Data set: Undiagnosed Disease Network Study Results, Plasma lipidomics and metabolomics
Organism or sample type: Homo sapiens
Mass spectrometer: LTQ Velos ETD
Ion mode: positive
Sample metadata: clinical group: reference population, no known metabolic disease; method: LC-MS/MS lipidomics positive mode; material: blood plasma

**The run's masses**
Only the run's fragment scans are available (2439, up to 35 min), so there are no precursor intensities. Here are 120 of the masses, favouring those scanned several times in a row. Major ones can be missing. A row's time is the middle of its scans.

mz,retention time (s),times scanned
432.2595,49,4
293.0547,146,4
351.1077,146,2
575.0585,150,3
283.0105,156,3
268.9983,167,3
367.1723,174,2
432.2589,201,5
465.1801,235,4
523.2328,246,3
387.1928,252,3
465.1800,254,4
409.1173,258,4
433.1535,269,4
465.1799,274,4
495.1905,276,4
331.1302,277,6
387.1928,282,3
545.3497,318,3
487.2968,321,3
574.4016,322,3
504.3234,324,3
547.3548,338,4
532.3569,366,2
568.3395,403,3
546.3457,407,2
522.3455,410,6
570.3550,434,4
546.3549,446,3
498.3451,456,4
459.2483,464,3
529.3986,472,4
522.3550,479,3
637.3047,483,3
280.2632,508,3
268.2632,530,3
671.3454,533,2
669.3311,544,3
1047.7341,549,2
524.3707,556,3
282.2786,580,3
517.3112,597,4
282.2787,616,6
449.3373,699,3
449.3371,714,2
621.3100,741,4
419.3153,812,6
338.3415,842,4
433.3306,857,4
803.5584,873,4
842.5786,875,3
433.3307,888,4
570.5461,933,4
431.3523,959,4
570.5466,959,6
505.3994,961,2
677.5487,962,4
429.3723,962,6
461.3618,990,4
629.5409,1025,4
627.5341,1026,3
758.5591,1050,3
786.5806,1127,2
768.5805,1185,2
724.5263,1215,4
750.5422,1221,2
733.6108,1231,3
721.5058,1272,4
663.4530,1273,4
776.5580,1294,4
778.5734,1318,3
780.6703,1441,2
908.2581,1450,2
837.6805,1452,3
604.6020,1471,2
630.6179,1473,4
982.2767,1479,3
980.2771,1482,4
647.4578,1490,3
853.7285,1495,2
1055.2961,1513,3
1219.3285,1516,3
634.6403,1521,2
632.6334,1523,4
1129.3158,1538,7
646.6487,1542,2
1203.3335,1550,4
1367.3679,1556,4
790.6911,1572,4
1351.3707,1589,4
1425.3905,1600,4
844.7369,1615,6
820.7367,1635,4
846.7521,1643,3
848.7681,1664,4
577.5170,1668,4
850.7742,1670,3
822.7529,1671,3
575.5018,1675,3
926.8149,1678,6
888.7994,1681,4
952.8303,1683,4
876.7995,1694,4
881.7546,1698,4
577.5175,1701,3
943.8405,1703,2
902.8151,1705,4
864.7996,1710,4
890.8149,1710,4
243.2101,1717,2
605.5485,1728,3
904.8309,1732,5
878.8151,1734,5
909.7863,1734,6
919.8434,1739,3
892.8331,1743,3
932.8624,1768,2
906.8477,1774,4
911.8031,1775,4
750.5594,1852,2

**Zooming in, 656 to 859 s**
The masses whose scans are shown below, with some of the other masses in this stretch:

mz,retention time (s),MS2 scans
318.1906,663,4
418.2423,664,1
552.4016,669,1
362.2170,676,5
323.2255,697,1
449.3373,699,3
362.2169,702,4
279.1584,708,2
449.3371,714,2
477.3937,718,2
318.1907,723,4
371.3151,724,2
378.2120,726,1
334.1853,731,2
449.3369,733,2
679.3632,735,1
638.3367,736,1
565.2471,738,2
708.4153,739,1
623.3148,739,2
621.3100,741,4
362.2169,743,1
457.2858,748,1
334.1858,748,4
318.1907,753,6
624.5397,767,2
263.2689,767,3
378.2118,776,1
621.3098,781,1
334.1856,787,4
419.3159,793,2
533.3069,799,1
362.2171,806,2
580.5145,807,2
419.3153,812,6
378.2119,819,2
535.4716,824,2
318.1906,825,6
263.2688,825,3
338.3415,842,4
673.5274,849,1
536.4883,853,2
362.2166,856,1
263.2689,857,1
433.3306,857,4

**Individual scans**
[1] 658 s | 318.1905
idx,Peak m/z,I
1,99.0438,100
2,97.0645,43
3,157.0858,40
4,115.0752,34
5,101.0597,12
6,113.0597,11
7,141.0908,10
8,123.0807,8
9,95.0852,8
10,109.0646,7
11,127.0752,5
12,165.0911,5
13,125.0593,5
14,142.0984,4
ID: Assigned product ions: 157.0858 C8H13O3+, 99.0438 C5H7O2+, 97.0645 C6H9O+. C15H28NO6+; most likely C15H24O6 as [M+NH4]+. No structure assigned. Confidence 0.93.

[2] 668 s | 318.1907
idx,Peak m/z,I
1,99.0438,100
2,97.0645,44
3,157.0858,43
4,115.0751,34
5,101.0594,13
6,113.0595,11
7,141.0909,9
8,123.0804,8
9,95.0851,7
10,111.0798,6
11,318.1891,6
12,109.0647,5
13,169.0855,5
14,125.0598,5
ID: Fragments: 157.0858 C8H13O3+, 115.0751 C6H11O2+, 113.0595 C6H9O2+, 101.0594 C5H9O2+, 99.0438 C5H7O2+, 97.0645 C6H9O+. Composition C15H28NO6+; not identified further. Confidence 0.98.

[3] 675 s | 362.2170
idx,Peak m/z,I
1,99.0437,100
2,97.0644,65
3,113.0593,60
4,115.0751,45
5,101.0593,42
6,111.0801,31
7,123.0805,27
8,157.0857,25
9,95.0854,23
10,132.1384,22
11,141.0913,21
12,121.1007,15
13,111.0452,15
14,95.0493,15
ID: Composition C17H32NO7+; not identified further. Confidence 0.97.

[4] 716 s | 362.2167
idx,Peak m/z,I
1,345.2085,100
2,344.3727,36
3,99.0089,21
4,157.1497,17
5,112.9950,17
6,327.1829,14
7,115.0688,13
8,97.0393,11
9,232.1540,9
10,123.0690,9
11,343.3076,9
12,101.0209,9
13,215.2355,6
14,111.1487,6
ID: Composition C17H32NO7+; not identified further. A better scan would help confirm this.

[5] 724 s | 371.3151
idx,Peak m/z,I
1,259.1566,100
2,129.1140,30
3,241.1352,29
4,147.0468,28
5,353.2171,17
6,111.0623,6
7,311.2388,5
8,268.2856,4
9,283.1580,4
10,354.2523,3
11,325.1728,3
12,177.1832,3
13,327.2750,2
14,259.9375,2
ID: Best ion formula, uncertain: C22H43O4+. A better scan would help confirm this. Some main peaks are unassigned, so the spectrum may be mixed.

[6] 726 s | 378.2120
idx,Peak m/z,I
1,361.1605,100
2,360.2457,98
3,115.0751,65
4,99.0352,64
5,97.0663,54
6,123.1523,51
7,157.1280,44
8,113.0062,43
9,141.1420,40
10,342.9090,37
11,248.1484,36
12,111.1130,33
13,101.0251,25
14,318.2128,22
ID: Fragments with one fitting formula: 115.0751 C6H11O2+. Formula: undetermined. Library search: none.

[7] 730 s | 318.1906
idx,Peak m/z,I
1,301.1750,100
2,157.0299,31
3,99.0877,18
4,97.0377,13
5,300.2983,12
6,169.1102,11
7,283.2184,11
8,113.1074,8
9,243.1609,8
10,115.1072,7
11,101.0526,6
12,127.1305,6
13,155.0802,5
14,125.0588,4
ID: Composition C15H28NO6+; not identified further. A better scan would help confirm this. Some main peaks are unassigned, so the spectrum may be mixed.

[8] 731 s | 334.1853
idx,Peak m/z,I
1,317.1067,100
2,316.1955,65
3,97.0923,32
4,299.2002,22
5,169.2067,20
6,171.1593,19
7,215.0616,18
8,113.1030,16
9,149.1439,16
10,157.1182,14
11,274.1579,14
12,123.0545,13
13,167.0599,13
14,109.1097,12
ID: Composition C15H28NO7+; not identified further. A better scan would help confirm this. Some main peaks are unassigned, so the spectrum may be mixed.

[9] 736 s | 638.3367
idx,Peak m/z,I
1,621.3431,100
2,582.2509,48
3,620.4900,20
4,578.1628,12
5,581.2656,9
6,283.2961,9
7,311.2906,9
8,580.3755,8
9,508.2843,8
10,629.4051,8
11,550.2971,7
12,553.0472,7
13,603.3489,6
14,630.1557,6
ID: Best ion formula, uncertain: C33H54NO7P2+. This ion alone may not settle the call. Some main peaks are unassigned, so the spectrum may be mixed.

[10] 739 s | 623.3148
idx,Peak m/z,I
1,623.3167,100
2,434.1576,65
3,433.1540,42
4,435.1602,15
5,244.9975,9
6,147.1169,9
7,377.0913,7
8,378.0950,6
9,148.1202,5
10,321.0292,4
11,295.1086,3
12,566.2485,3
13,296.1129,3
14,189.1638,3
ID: Best ion formula, uncertain: C33H51O7P2+. The selected precursor is its M+2 isotope peak.

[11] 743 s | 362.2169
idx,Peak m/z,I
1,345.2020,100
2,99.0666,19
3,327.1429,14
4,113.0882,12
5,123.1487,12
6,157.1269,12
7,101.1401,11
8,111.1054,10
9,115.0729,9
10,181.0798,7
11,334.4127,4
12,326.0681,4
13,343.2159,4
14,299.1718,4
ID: Composition C17H32NO7+; not identified further. A better scan would help confirm this.

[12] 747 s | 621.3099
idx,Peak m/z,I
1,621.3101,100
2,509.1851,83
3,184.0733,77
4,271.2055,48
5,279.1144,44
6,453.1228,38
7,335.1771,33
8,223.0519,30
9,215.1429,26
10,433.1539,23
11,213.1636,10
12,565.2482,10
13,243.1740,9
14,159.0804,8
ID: Precursor loses C4H8 to 565.2482. Ranked ion formulas (unconfirmed): C33H51O7P2+, score 0.21. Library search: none.

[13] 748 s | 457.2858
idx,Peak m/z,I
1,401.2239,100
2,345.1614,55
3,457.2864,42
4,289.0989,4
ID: Precursor loses C4H8 to 401.2239. Fragment formulas: 401.2239 C24H34O3P+, 345.1614 C20H26O3P+. C28H42O3P+; most likely C28H41O3P as [M+H]+. No structure assigned. Confidence 0.71.
Candidates for C28H41O3P [M+H]+, with the chance of each: CC(C)(C)c1cc(C(C)(C)C)c2op(O)oc3c(C(C)(C)C)cc(C(C)(C)C)cc3c2c1, p=27%; not listed, p=73%

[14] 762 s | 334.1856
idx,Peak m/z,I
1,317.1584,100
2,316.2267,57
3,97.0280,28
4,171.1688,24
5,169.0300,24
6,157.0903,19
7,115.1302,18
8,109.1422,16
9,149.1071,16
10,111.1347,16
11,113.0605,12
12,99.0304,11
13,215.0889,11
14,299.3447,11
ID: Precursor loses NH3 to 317.1584. Fragments with one fitting formula: 149.1071 C9H13N2+. Formula: undetermined. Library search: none.

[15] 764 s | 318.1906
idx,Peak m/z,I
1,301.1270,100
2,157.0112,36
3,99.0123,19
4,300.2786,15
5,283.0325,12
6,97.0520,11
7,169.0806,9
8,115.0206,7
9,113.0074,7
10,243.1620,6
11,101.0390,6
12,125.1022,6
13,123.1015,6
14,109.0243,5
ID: Composition C15H28NO6+; not identified further. A better scan would help confirm this. Some main peaks are unassigned, so the spectrum may be mixed.

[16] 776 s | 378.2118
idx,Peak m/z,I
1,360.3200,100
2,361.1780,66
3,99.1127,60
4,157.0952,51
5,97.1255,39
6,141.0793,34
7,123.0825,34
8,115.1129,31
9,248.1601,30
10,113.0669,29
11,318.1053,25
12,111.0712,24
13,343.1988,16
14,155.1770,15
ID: Formula: undetermined. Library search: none.

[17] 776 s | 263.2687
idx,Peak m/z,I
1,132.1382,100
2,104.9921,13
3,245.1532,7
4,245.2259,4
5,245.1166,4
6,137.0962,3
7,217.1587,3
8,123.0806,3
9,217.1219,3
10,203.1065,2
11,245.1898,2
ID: Best ion formula, uncertain: C14H35N2O2+. Confidence 0.74.

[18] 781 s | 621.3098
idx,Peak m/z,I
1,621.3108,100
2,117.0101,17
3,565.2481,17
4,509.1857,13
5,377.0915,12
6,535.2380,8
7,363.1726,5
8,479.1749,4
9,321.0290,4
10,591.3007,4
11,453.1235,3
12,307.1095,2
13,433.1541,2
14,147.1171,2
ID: Precursor loses CH2O to 591.3007, C4H8 to 565.2481. C33H51O7P2+; most likely C33H50O7P2 as [M+H]+. No structure assigned. A better scan would help confirm this. Confidence 0.87.
Candidates for C33H50O7P2 [M+H]+, with the chance of each: CC(C)(C)c1ccc(OP2OCC3(CO2)COP(=O)(Oc2ccc(C(C)(C)C)cc2C(C)(C)C)OC3)c(C(C)(C)C)c1, p=29%; CC(C)(C)c1ccc(OP2(=O)OCC3(CO2)COP(=O)(c2ccc(C(C)(C)C)cc2C(C)(C)C)OC3)c(C(C)(C)C)c1 (in silico), p=3%; not listed, p=68%

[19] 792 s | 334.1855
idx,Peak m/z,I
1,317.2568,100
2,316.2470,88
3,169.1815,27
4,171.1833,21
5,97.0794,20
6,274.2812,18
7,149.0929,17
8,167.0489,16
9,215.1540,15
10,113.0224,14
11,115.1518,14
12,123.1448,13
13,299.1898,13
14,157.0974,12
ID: Fragments with one fitting formula: 157.0974 C7H13N2O2+. Formula: undetermined. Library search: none.

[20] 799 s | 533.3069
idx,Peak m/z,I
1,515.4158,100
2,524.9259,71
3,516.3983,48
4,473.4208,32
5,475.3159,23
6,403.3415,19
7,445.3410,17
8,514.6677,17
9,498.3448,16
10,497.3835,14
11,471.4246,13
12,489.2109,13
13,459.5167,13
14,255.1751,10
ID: Best ion formula, uncertain: C28H46NaO8+. A better scan would help confirm this. Some main peaks are unassigned, so the spectrum may be mixed.

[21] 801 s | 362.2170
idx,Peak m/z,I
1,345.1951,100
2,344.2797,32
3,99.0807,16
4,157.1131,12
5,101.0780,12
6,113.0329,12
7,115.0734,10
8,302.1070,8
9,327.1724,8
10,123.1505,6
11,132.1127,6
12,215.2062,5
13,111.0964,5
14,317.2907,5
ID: Composition C17H32NO7+; not identified further. A better scan would help confirm this.

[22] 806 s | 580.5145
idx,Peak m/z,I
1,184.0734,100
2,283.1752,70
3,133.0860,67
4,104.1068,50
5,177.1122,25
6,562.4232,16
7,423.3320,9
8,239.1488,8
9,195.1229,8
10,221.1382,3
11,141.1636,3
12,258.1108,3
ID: Fragments with one fitting formula: 133.0860 C6H13O3+, 104.1068 C5H14NO+. Formula: undetermined. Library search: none.

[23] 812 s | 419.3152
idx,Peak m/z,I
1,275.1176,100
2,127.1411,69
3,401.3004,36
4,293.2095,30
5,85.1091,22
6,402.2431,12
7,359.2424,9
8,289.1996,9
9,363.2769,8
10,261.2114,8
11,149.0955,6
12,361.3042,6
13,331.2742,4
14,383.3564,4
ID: Best ion formula, uncertain: C26H43O4+. Some main peaks are unassigned, so the spectrum may be mixed.

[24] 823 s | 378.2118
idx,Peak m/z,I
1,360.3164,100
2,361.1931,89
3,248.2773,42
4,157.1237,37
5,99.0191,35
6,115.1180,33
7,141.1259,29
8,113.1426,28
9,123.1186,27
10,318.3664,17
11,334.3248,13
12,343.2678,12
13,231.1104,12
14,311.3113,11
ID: Best ion formula, uncertain: C17H32NO8+. A better scan would help confirm this.

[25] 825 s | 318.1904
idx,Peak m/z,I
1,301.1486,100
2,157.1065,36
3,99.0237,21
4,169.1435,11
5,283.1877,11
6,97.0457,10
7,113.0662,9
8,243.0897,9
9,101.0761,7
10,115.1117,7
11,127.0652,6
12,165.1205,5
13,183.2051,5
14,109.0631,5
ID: Composition C15H28NO6+; not identified further. A better scan would help confirm this. Some main peaks are unassigned, so the spectrum may be mixed.

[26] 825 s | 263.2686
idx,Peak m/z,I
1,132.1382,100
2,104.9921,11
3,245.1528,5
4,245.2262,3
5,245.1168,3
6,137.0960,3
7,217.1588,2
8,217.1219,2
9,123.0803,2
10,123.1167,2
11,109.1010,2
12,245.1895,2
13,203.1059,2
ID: Best ion formula, uncertain: C14H35N2O2+. Confidence 0.74.

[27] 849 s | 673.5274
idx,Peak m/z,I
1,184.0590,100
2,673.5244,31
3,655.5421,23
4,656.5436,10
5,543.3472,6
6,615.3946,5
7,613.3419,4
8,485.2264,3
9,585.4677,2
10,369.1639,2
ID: Best ion formula, uncertain: C37H74N2O6P+. A better scan would help confirm this.

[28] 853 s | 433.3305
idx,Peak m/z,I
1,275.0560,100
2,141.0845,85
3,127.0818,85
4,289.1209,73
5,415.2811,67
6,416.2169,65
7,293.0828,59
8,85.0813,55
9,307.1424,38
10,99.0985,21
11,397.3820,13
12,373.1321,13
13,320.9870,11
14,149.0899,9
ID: Best ion formula, uncertain: C27H45O4+. Some main peaks are unassigned, so the spectrum may be mixed.

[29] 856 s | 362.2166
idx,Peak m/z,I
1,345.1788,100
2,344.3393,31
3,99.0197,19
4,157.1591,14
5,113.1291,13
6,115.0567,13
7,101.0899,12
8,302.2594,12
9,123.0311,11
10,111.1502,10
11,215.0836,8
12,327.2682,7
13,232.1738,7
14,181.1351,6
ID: Composition C17H32NO7+; not identified further. A better scan would help confirm this.

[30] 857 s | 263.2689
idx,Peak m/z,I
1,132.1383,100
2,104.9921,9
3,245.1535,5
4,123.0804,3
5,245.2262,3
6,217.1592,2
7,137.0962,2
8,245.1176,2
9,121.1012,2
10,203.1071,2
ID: Best ion formula, uncertain: C14H35N2O2+. Confidence 0.74.

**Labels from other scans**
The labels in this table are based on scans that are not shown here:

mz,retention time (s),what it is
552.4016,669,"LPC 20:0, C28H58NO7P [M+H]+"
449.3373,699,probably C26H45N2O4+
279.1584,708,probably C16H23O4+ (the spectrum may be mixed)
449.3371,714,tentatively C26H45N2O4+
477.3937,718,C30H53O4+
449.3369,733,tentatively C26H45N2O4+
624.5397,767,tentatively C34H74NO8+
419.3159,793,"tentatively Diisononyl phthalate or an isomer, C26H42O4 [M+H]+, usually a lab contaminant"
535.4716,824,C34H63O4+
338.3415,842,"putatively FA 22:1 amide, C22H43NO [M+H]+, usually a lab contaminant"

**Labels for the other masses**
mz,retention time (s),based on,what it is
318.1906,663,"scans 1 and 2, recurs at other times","probably C15H24O6 [M+NH4]+ (perhaps background, or a peak's tail)"
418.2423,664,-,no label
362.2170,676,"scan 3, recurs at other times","C17H32NO7+ (perhaps background, or a peak's tail)"
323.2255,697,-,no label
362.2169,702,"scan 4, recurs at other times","probably C17H32NO7+ (perhaps background, or a peak's tail)"
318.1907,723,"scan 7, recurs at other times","probably C15H28NO6+ (the spectrum may be mixed) (perhaps background, or a peak's tail)"
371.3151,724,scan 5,tentatively C22H43O4+ (the spectrum may be mixed)
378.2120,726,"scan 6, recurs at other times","no label (perhaps background, or a peak's tail)"
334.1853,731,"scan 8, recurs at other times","probably C15H28NO7+ (the spectrum may be mixed) (perhaps background, or a peak's tail)"
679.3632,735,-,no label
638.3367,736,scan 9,tentatively C33H54NO7P2+ (the spectrum may be mixed)
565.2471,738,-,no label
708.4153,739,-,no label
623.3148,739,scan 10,perhaps an isotope peak of C33H51O7P2+
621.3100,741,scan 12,no label
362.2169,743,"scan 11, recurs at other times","probably C17H32NO7+ (perhaps background, or a peak's tail)"
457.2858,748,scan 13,probably C28H41O3P [M+H]+
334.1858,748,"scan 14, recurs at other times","no label (perhaps background, or a peak's tail)"
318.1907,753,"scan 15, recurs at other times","probably C15H28NO6+ (the spectrum may be mixed) (perhaps background, or a peak's tail)"
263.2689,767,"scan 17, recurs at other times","tentatively C14H35N2O2+ (perhaps background, or a peak's tail)"
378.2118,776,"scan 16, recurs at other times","no label (perhaps background, or a peak's tail)"
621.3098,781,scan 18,probably C33H50O7P2 [M+H]+
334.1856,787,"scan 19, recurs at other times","no label (perhaps background, or a peak's tail)"
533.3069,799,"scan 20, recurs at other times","tentatively C28H46NaO8+ (the spectrum may be mixed) (perhaps background, or a peak's tail)"
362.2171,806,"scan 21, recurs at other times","probably C17H32NO7+ (perhaps background, or a peak's tail)"
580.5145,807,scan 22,no label
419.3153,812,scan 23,tentatively C26H43O4+ (the spectrum may be mixed)
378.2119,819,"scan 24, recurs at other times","tentatively C17H32NO8+ (perhaps background, or a peak's tail)"
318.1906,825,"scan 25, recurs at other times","probably C15H28NO6+ (the spectrum may be mixed) (perhaps background, or a peak's tail)"
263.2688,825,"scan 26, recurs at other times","tentatively C14H35N2O2+ (perhaps background, or a peak's tail)"
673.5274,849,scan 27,tentatively C37H74N2O6P+
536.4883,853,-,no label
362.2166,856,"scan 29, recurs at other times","probably C17H32NO7+ (perhaps background, or a peak's tail)"
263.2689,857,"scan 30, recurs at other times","tentatively C14H35N2O2+ (perhaps background, or a peak's tail)"
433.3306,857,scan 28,tentatively C27H45O4+ (the spectrum may be mixed)